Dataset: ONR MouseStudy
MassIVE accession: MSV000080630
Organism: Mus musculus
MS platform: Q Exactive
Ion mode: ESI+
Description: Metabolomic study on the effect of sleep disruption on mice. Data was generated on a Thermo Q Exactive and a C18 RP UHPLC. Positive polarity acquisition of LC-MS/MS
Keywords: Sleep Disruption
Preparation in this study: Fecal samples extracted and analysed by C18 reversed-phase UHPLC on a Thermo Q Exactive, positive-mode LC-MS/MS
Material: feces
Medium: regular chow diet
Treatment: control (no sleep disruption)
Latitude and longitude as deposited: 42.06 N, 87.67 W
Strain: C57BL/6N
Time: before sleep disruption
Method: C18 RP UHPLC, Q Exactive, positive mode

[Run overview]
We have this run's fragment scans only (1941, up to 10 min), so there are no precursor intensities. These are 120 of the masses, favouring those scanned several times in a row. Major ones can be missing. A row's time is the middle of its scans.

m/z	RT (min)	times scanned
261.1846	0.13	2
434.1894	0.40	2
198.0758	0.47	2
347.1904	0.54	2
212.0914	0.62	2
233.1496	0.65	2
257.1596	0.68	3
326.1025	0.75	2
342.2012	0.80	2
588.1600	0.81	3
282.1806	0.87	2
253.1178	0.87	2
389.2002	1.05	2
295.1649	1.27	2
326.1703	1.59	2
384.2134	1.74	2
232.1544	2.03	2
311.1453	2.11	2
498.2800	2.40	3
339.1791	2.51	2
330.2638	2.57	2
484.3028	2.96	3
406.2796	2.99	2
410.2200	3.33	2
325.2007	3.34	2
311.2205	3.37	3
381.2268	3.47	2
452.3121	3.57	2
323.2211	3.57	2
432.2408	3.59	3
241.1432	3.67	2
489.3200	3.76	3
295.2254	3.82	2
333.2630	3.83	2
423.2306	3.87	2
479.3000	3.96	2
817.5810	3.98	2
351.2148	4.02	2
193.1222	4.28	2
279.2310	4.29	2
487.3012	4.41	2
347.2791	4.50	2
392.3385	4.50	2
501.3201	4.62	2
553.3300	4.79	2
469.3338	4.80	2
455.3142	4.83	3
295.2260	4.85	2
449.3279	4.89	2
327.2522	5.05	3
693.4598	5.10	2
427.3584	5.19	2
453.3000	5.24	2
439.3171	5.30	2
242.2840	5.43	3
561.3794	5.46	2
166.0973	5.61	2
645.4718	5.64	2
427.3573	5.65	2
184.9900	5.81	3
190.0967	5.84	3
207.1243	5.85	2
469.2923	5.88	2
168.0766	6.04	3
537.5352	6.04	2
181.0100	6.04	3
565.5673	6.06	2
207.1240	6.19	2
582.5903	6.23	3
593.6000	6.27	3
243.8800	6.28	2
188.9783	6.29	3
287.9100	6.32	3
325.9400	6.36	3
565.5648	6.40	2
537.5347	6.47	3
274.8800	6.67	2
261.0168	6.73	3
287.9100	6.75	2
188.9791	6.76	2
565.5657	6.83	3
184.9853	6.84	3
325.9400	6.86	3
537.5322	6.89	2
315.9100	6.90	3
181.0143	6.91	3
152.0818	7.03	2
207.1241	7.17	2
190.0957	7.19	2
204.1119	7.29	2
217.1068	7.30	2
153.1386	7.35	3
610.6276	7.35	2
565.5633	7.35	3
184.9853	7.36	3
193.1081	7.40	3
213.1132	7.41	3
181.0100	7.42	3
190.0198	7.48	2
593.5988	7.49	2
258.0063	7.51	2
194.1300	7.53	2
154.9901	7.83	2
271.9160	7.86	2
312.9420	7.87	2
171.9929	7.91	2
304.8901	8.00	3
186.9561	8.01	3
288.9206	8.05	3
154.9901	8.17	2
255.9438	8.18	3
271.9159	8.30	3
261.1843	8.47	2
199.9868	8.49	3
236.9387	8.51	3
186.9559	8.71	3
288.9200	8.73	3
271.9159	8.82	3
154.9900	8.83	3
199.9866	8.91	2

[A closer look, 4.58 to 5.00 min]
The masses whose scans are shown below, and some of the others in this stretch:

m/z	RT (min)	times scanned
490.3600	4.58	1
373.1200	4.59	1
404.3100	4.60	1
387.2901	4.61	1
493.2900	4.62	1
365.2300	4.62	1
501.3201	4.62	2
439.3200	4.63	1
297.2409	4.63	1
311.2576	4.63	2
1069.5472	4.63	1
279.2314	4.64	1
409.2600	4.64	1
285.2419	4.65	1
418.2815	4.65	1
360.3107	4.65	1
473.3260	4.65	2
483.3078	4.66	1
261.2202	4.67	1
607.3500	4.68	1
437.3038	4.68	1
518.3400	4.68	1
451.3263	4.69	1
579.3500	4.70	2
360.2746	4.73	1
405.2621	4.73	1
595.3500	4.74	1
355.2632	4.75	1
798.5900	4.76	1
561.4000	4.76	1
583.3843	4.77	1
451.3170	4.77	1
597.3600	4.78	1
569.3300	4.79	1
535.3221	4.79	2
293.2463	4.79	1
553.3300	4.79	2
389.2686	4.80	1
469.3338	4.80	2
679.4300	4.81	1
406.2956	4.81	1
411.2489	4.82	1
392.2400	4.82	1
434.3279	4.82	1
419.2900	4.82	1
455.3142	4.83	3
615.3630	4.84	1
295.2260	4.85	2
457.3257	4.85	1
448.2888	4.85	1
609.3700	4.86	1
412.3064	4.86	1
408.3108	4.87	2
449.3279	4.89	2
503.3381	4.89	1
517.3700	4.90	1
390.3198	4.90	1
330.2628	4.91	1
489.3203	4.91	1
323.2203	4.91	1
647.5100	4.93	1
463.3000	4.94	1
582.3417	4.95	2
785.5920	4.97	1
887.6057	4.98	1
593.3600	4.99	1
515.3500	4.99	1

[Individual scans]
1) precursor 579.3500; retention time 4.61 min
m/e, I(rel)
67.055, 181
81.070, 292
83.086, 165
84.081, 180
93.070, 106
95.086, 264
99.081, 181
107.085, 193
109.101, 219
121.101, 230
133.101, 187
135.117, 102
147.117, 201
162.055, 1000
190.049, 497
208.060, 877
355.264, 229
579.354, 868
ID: By mass alone: 147.117 C11H15+, 135.117 C10H15+, 109.101 C8H13+, 107.085 C8H11+, 95.086 C7H11+, 93.070 C7H9+, 84.081 C5H10N+, 83.086 C6H11+, 81.070 C6H9+, 67.055 C5H7+. Commonly read as 84.081 (lysine or pipecolate immonium), though other structures fit. No confident formula. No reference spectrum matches.

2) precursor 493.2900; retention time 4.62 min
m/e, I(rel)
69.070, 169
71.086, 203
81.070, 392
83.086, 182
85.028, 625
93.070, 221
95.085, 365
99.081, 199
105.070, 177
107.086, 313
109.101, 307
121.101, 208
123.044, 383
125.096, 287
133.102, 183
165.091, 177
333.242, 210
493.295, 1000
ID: Tentative composition C29H42NaO5+. Another ion of the same compound would help confirm this.
Assigned peaks: 493.295 C29H42NaO5+ (precursor); 165.091 C10H13O2+; 125.096 C8H13O+; 123.044 C7H7O2+; 109.101 C8H13+; 107.086 C8H11+; 105.070 C8H9+; 99.081 C6H11O+; 95.085 C7H11+; 93.070 C7H9+; 85.028 C4H5O2+; 83.086 C6H11+; 81.070 C6H9+; 71.086 C5H11+; 69.070 C5H9+

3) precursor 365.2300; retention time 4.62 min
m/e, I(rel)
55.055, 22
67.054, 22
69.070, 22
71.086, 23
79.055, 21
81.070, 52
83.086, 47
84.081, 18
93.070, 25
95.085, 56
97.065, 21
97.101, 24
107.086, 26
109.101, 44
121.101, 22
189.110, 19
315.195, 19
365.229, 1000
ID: By mass alone: 109.101 C8H13+, 107.086 C8H11+, 97.101 C7H13+, 95.085 C7H11+, 93.070 C7H9+, 84.081 C5H10N+, 83.086 C6H11+, 81.070 C6H9+, 79.055 C6H7+, 71.086 C5H11+, 69.070 C5H9+, 67.054 C5H7+, 55.055 C4H7+. Commonly read as 84.081 (lysine or pipecolate immonium), though other structures fit. No confident formula. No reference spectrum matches.

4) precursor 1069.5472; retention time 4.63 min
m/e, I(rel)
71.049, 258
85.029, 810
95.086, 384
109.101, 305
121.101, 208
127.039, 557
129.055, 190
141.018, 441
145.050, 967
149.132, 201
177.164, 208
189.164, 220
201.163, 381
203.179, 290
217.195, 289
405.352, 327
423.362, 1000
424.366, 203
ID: Likely Soyasaponin bg, CC1=C(O)C(=O)CC(OC2CC(C)(C)CC3C4=CCC5C6(C)CCC(OC7OC(C(=O)O)C(O)C(O)C7OC7OC(CO)C(O)C(O)C7OC7OC(C)C(O)C(O)C7O)C(C)(CO)C6CCC5(C)C4(C)CCC23C)O1 or a close isomer (C54H84O21, [M+H]+).
Possible structures (probability): Soyasaponin bg, CC1=C(O)C(=O)CC(OC2CC(C)(C)CC3C4=CCC5C6(C)CCC(OC7OC(C(=O)O)C(O)C(O)C7OC7OC(CO)C(O)C(O)C7OC7OC(C)C(O)C(O)C7O)C(C)(CO)C6CCC5(C)C4(C)CCC23C)O1 as [M+H]+ (0.21); Primulic acid, CC1OC(OC2C(OC3CCC4(C)C(CCC5(C)C4CC=C4C6CC(C)(C)CCC6(CO)C(O)CC45C)C3(C)C)OC(C(=O)O)C(OC3OC(COC4OC(CO)C(O)C(O)C4O)C(O)C(O)C3O)C2O)C(O)C(O)C1O as [M+H-2H2O]+ (0.03); not listed (0.76)
Assigned peaks: 423.362 C30H47O+; 405.352 C30H45+; 217.195 C16H25+; 203.179 C15H23+; 201.163 C15H21+; 189.164 C14H21+; 177.164 C13H21+; 149.132 C11H17+; 145.050 C6H9O4+; 141.018 C6H5O4+; 129.055 C6H9O3+; 127.039 C6H7O3+; 109.101 C8H13+; 95.086 C7H11+; 85.029 C4H5O2+; 71.049 C4H7O+

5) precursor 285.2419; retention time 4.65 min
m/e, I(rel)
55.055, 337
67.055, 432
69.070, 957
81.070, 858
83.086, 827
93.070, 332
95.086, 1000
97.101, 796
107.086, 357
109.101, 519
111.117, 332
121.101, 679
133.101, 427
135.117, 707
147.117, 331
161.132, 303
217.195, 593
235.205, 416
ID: Composition C17H33O3+; not identified further. Class: Fatty Acyls.
Assigned peaks: 235.205 C16H27O+; 217.195 C16H25+; 147.117 C11H15+; 135.117 C10H15+; 111.117 C8H15+ (loss of C9H18O3); 109.101 C8H13+ (loss of C9H20O3); 107.086 C8H11+; 97.101 C7H13+ (loss of C10H20O3); 95.086 C7H11+ (loss of C10H22O3); 93.070 C7H9+; 83.086 C6H11+; 81.070 C6H9+; 69.070 C5H9+; 67.055 C5H7+; 55.055 C4H7+

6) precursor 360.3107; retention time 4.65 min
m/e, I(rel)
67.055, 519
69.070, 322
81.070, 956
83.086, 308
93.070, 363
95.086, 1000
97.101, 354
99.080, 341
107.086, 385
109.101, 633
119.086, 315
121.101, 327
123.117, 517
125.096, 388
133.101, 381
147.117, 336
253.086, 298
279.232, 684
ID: Ion C20H42NO4+, likely [M+NH4]+ of C20H38O4; structure open.
Assigned peaks: 279.232 C18H31O2+; 147.117 C11H15+; 125.096 C8H13O+; 123.117 C9H15+; 119.086 C9H11+; 109.101 C8H13+; 107.086 C8H11+; 99.080 C6H11O+; 97.101 C7H13+; 95.086 C7H11+; 93.070 C7H9+; 83.086 C6H11+; 81.070 C6H9+; 69.070 C5H9+; 67.055 C5H7+

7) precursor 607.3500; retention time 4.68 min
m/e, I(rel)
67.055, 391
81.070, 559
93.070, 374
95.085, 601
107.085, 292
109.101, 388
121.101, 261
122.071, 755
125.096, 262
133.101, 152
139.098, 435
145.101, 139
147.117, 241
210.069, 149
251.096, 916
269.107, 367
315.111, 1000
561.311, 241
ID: Losses from the precursor: C2H6O to 561.311. By mass alone: 147.117 C11H15+, 145.101 C11H13+, 109.101 C8H13+, 107.085 C8H11+, 95.085 C7H11+, 93.070 C7H9+, 81.070 C6H9+, 67.055 C5H7+. No confident formula. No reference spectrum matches.

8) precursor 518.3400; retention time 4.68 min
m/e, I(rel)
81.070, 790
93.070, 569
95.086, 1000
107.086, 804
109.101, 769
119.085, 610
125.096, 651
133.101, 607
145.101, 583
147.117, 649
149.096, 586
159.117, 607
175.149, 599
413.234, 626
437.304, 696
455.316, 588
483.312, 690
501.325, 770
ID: By mass alone: 159.117 C12H15+, 147.117 C11H15+, 145.101 C11H13+, 109.101 C8H13+, 107.086 C8H11+, 95.086 C7H11+, 93.070 C7H9+, 81.070 C6H9+. No confident formula. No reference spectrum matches.

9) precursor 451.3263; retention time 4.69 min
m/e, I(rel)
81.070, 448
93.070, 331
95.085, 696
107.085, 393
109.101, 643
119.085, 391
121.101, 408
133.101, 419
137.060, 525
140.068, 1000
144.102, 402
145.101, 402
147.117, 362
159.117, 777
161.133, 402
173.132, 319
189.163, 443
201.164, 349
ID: By mass alone: 173.132 C13H17+, 161.133 C12H17+, 159.117 C12H15+, 147.117 C11H15+, 145.101 C11H13+, 119.085 C9H11+, 109.101 C8H13+, 107.085 C8H11+, 95.085 C7H11+, 93.070 C7H9+, 81.070 C6H9+. No confident formula. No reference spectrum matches.

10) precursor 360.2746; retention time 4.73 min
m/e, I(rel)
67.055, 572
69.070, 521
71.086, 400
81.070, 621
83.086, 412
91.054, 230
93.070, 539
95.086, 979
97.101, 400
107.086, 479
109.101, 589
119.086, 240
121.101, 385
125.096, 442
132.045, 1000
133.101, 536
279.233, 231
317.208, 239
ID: Tentative composition C19H38NO5+.
Assigned peaks: 279.233 C18H31O2+; 125.096 C8H13O+; 119.086 C9H11+; 109.101 C8H13+; 107.086 C8H11+; 97.101 C7H13+; 95.086 C7H11+; 93.070 C7H9+; 91.054 C7H7+; 83.086 C6H11+; 81.070 C6H9+; 71.086 C5H11+; 69.070 C5H9+; 67.055 C5H7+

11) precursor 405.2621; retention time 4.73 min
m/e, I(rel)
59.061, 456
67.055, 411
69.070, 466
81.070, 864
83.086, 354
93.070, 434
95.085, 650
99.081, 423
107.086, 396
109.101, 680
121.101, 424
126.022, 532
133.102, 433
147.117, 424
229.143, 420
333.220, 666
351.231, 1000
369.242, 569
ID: Ion C24H37O5+, likely [M+H]+ of C24H36O5; structure open.
Assigned peaks: 369.242 C24H33O3+ (loss of 2 H2O); 351.231 C24H31O2+ (loss of 3 H2O); 333.220 C24H29O+; 229.143 C12H21O4+ (loss of C12H16O); 147.117 C11H15+; 109.101 C8H13+; 107.086 C8H11+; 99.081 C6H11O+; 95.085 C7H11+; 93.070 C7H9+; 83.086 C6H11+; 81.070 C6H9+; 69.070 C5H9+; 67.055 C5H7+

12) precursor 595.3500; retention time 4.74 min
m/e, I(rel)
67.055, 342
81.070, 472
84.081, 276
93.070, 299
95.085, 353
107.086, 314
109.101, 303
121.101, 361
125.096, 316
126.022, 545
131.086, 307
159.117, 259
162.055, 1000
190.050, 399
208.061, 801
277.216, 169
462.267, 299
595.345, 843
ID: By mass alone: 159.117 C12H15+, 131.086 C10H11+, 109.101 C8H13+, 107.086 C8H11+, 95.085 C7H11+, 93.070 C7H9+, 84.081 C5H10N+, 81.070 C6H9+, 67.055 C5H7+. Commonly read as 84.081 (lysine or pipecolate immonium), though other structures fit. No confident formula. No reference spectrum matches.

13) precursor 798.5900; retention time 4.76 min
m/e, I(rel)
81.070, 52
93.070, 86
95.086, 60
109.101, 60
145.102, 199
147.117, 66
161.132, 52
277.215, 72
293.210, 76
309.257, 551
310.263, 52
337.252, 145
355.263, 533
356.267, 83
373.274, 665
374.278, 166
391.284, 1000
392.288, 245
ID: Likely 12-Ketolithocholic acid, CC(CCC(=O)O)C1CCC2C3CCC4CC(O)CCC4(C)C3CC(=O)C12C or a close isomer (C24H38O4, [2M+NH4]+). Class: Steroids and steroid derivatives. Another ion of the same compound would help confirm this.
Assigned peaks: 391.284 C24H39O4+; 373.274 C24H37O3+; 355.263 C24H35O2+; 337.252 C24H33O+; 309.257 C23H33+; 293.210 C18H29O3+; 277.215 C18H29O2+; 161.132 C12H17+; 147.117 C11H15+; 145.102 C11H13+; 109.101 C8H13+; 95.086 C7H11+; 93.070 C7H9+; 81.070 C6H9+

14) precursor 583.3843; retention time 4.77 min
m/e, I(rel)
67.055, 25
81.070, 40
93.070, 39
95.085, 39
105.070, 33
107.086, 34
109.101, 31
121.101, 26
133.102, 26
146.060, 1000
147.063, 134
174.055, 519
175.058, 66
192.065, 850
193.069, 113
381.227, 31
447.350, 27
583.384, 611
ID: Composition C30H56NaO9+; not identified further. Another ion of the same compound would help confirm this. Much of the strong signal is not assigned to this ion.

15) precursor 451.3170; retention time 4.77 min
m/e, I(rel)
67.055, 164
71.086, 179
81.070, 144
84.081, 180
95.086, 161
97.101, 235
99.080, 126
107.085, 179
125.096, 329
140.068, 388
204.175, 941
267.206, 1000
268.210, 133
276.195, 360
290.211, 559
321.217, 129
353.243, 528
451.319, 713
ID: Ion C25H43N2O5+, likely [M+H]+ of C25H42N2O5; structure open.
Assigned peaks: 451.319 C25H43N2O5+ (precursor); 353.243 C19H33N2O4+ (loss of C6H10O); 321.217 C18H29N2O3+ (loss of C7H14O2); 290.211 C18H28NO2+ (loss of C7H15NO3); 276.195 C17H26NO2+ (loss of C8H17NO3); 267.206 C15H27N2O2+ (loss of C10H16O3); 204.175 C14H22N+; 125.096 C8H13O+; 107.085 C8H11+; 99.080 C6H11O+; 97.101 C7H13+; 95.086 C7H11+; 84.081 C5H10N+; 81.070 C6H9+; 71.086 C5H11+; 67.055 C5H7+

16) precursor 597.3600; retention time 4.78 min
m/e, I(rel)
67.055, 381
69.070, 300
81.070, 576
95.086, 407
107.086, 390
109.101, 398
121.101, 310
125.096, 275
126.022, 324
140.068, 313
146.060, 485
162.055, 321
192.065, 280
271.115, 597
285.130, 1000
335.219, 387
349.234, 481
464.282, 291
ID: By mass alone: 109.101 C8H13+, 107.086 C8H11+, 95.086 C7H11+, 81.070 C6H9+, 69.070 C5H9+, 67.055 C5H7+. No confident formula. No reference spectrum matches.

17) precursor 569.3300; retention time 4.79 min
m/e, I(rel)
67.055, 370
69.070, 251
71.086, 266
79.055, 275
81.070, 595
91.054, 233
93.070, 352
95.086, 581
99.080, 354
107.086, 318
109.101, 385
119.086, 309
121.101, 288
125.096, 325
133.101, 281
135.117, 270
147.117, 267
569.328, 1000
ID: Tentative composition C28H50NaO10+. The call may need more than this one scan.
Assigned peaks: 569.328 C28H50NaO10+ (precursor); 147.117 C11H15+; 135.117 C10H15+; 125.096 C8H13O+; 119.086 C9H11+; 109.101 C8H13+; 107.086 C8H11+; 99.080 C6H11O+; 95.086 C7H11+; 93.070 C7H9+; 91.054 C7H7+; 81.070 C6H9+; 79.055 C6H7+; 71.086 C5H11+; 69.070 C5H9+; 67.055 C5H7+

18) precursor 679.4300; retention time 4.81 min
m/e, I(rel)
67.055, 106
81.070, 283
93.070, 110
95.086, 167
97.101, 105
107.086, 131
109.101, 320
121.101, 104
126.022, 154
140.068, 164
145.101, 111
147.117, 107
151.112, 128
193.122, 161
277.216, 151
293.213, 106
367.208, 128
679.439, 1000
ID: By mass alone: 147.117 C11H15+, 145.101 C11H13+, 109.101 C8H13+, 107.086 C8H11+, 97.101 C7H13+, 95.086 C7H11+, 93.070 C7H9+, 81.070 C6H9+, 67.055 C5H7+. No confident formula. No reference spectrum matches.

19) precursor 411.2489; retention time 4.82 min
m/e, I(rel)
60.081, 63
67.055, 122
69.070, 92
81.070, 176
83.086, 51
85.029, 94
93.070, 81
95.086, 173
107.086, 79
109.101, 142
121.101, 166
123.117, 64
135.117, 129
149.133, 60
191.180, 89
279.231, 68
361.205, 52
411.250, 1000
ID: By mass alone: 149.133 C11H17+, 135.117 C10H15+, 123.117 C9H15+, 109.101 C8H13+, 107.086 C8H11+, 95.086 C7H11+, 93.070 C7H9+, 85.029 C4H5O2+, 83.086 C6H11+, 81.070 C6H9+, 69.070 C5H9+, 67.055 C5H7+, 60.081 C3H10N+. Commonly read as 85.029 (the acylcarnitine marker), though other structures fit. Candidate ion formulas, none certain: C21H35N2O6+, score 0.23. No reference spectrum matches.

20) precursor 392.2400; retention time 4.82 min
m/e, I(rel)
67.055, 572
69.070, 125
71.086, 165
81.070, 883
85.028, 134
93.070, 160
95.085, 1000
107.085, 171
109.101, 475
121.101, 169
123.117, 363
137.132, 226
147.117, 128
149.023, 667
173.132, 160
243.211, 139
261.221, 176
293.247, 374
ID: By mass alone: 147.117 C11H15+, 137.132 C10H17+, 123.117 C9H15+, 109.101 C8H13+, 107.085 C8H11+, 95.085 C7H11+, 93.070 C7H9+, 85.028 C4H5O2+, 81.070 C6H9+, 71.086 C5H11+, 69.070 C5H9+, 67.055 C5H7+. Candidate ion formulas, none certain: C22H34NO5+, score 0.28. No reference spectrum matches.

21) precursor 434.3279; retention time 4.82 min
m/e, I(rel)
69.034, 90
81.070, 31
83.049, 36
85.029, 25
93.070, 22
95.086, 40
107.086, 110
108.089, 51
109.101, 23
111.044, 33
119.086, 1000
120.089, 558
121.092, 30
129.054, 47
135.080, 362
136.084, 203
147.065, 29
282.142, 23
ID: Tentative composition C26H44NO4+. A better scan would help confirm this.
Assigned peaks: 135.080 C9H11O+; 129.054 C6H9O3+; 119.086 C9H11+; 107.086 C8H11+; 69.034 C4H5O+

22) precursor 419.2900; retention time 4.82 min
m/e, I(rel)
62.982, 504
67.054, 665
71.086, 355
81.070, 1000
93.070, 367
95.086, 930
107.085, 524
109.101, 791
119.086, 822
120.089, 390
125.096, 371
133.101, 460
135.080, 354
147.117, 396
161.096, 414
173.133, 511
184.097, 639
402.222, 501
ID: Tentative composition C27H40NaO2+. Another ion of the same compound would help confirm this.
Assigned peaks: 173.133 C13H17+; 161.096 C11H13O+; 147.117 C11H15+; 135.080 C9H11O+; 125.096 C8H13O+; 119.086 C9H11+; 109.101 C8H13+; 107.085 C8H11+; 95.086 C7H11+; 93.070 C7H9+; 81.070 C6H9+; 71.086 C5H11+; 67.054 C5H7+

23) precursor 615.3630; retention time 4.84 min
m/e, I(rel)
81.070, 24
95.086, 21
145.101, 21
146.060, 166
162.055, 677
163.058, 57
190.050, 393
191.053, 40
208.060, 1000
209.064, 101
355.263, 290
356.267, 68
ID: Tentative composition C34H51N2O8+. Class: Steroids and steroid derivatives.
Assigned peaks: 355.263 C24H35O2+; 208.060 C10H10NO4+; 190.050 C10H8NO3+; 162.055 C9H8NO2+; 146.060 C9H8NO+

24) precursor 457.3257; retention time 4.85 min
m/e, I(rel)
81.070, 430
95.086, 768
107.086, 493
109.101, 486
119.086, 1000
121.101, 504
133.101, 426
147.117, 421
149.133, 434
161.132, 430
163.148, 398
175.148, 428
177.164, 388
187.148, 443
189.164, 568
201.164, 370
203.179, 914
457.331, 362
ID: Candidate ion formulas, none certain: C30H43F2O+, score 0.64; C24H45N2O6+, score 0.33. If C30H43F2O+: assigned ions: 147.117 C11H15+, 109.101 C8H13+, 95.086 C7H11+, 81.070 C6H9+. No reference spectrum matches. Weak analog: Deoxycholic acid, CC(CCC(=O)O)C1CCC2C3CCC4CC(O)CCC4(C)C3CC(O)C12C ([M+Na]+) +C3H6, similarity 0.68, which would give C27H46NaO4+.

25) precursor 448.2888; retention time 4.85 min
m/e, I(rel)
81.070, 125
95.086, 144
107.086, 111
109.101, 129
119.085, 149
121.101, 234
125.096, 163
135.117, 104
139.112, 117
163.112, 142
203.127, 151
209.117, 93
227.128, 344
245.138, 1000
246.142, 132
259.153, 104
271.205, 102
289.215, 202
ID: By mass alone: 135.117 C10H15+, 119.085 C9H11+, 109.101 C8H13+, 107.086 C8H11+, 95.086 C7H11+, 81.070 C6H9+. Candidate ion formulas, none certain: C22H42NO8+, score 0.36. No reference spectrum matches.

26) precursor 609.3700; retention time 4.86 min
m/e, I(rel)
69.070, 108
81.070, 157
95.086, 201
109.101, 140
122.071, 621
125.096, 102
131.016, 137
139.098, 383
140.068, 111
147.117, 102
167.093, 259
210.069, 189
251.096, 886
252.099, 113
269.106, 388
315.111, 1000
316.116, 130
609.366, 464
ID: By mass alone: 147.117 C11H15+, 109.101 C8H13+, 95.086 C7H11+, 81.070 C6H9+, 69.070 C5H9+. No confident formula. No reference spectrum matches.

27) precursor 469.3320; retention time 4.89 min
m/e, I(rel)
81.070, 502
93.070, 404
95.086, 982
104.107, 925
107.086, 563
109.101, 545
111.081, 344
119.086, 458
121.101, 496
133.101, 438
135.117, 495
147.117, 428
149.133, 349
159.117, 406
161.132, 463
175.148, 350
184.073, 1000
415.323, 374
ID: By mass alone: 161.132 C12H17+, 159.117 C12H15+, 149.133 C11H17+, 147.117 C11H15+, 135.117 C10H15+, 119.086 C9H11+, 109.101 C8H13+, 107.086 C8H11+, 104.107 C5H14NO+, 95.086 C7H11+, 93.070 C7H9+, 81.070 C6H9+. Commonly read as 104.107 (choline), though other structures fit. No confident formula. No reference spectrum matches.

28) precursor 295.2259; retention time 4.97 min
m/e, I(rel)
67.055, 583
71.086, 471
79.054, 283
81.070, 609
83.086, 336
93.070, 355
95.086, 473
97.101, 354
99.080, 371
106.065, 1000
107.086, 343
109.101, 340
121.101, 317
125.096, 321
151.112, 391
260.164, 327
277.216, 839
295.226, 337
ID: Composition C18H31O3+; not identified further.
Assigned peaks: 295.226 C18H31O3+ (precursor); 277.216 C18H29O2+ (loss of H2O); 151.112 C10H15O+ (loss of C8H16O2); 125.096 C8H13O+ (loss of C10H18O2); 109.101 C8H13+ (loss of C10H18O3); 107.086 C8H11+ (loss of C10H20O3); 99.080 C6H11O+ (loss of C12H20O2); 97.101 C7H13+ (loss of C11H18O3); 95.086 C7H11+; 93.070 C7H9+; 83.086 C6H11+; 81.070 C6H9+; 79.054 C6H7+; 71.086 C5H11+; 67.055 C5H7+

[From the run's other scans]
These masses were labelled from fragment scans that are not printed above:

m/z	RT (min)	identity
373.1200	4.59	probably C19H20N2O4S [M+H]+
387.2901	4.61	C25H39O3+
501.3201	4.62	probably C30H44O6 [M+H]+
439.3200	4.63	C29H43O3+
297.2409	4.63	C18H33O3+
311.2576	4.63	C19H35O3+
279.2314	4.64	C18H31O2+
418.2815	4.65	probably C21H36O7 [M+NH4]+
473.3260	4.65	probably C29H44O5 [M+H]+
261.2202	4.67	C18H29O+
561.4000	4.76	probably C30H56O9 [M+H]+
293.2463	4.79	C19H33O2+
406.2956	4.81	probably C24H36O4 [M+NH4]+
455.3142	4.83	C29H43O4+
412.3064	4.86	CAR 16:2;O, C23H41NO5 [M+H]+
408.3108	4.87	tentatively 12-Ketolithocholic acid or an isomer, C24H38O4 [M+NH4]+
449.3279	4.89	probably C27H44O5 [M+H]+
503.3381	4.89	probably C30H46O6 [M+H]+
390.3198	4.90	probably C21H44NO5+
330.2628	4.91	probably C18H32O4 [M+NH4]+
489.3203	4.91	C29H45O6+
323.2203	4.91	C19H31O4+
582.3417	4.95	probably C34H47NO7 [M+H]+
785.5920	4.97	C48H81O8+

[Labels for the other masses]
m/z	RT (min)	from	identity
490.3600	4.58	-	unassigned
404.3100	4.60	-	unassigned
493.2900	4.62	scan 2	tentatively C29H42NaO5+
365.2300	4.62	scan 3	unassigned
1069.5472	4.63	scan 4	likely Soyasaponin bg or an isomer, C54H84O21 [M+H]+
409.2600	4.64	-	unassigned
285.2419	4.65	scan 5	C17H33O3+
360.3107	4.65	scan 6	probably C20H38O4 [M+NH4]+
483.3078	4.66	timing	probably [M+H-H2O]+ of the molecule that gives 501.3201 (C30H44O6)
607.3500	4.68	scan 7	unassigned
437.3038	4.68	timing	probably [M+H-2H2O]+ of the molecule that gives 473.3260 (C29H44O5)
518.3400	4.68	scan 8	unassigned
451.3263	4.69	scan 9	unassigned
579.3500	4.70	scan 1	unassigned
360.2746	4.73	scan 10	tentatively C19H38NO5+
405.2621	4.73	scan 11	probably C24H36O5 [M+H]+
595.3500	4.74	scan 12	unassigned
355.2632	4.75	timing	probably [M+H-2H2O]+ of the molecule that gives 798.5900 (likely 12-Ketolithocholic acid or an isomer)
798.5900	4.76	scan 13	likely 12-Ketolithocholic acid or an isomer, C24H38O4 [2M+NH4]+
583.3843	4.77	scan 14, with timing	probably [M+Na]+ of the molecule that gives 561.4000 (C30H56O9)
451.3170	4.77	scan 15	probably C25H42N2O5 [M+H]+
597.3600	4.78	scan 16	unassigned
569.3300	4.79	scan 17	tentatively C28H50NaO10+
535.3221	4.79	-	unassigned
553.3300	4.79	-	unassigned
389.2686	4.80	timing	probably [M+H]+ of the molecule that gives 406.2956 (C24H36O4)
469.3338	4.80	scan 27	unassigned
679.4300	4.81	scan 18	unassigned
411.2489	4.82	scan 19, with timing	probably [M+Na]+ of the molecule that gives 406.2956 (C24H36O4)
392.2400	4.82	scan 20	unassigned
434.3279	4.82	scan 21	tentatively C26H44NO4+
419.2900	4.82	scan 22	tentatively C27H40NaO2+
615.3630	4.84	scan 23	tentatively C34H51N2O8+
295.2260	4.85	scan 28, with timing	probably [M+H-H2O]+ of the molecule that gives 330.2628 (C18H32O4)
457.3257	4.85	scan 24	unassigned
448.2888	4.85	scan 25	unassigned
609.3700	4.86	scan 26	unassigned
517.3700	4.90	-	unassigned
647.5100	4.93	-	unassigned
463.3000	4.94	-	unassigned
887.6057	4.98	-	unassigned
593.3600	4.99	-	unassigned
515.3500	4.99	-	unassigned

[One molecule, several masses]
- At 4.62 min, 2 masses probably come from one molecule, C30H44O6: 501.3201 [M+H]+ and 483.3078 [M+H-H2O]+.
- At 4.65 min, 2 masses probably come from one molecule, C29H44O5: 473.3260 [M+H]+ and 437.3038 [M+H-2H2O]+.
- At 4.76 min, 2 masses probably come from one molecule, likely 12-Ketolithocholic acid or an isomer (C24H38O4): 798.5900 [2M+NH4]+ and 355.2632 [M+H-2H2O]+.
- At 4.76 min, 2 masses probably come from one molecule, C30H56O9: 561.4000 [M+H]+ and 583.3843 [M+Na]+.
- At 4.81 min, 3 masses probably come from one molecule, C24H36O4: 406.2956 [M+NH4]+, 389.2686 [M+H]+ and 411.2489 [M+Na]+.
- At 4.91 min, 2 masses probably come from one molecule, C18H32O4: 330.2628 [M+NH4]+ and 295.2260 [M+H-H2O]+.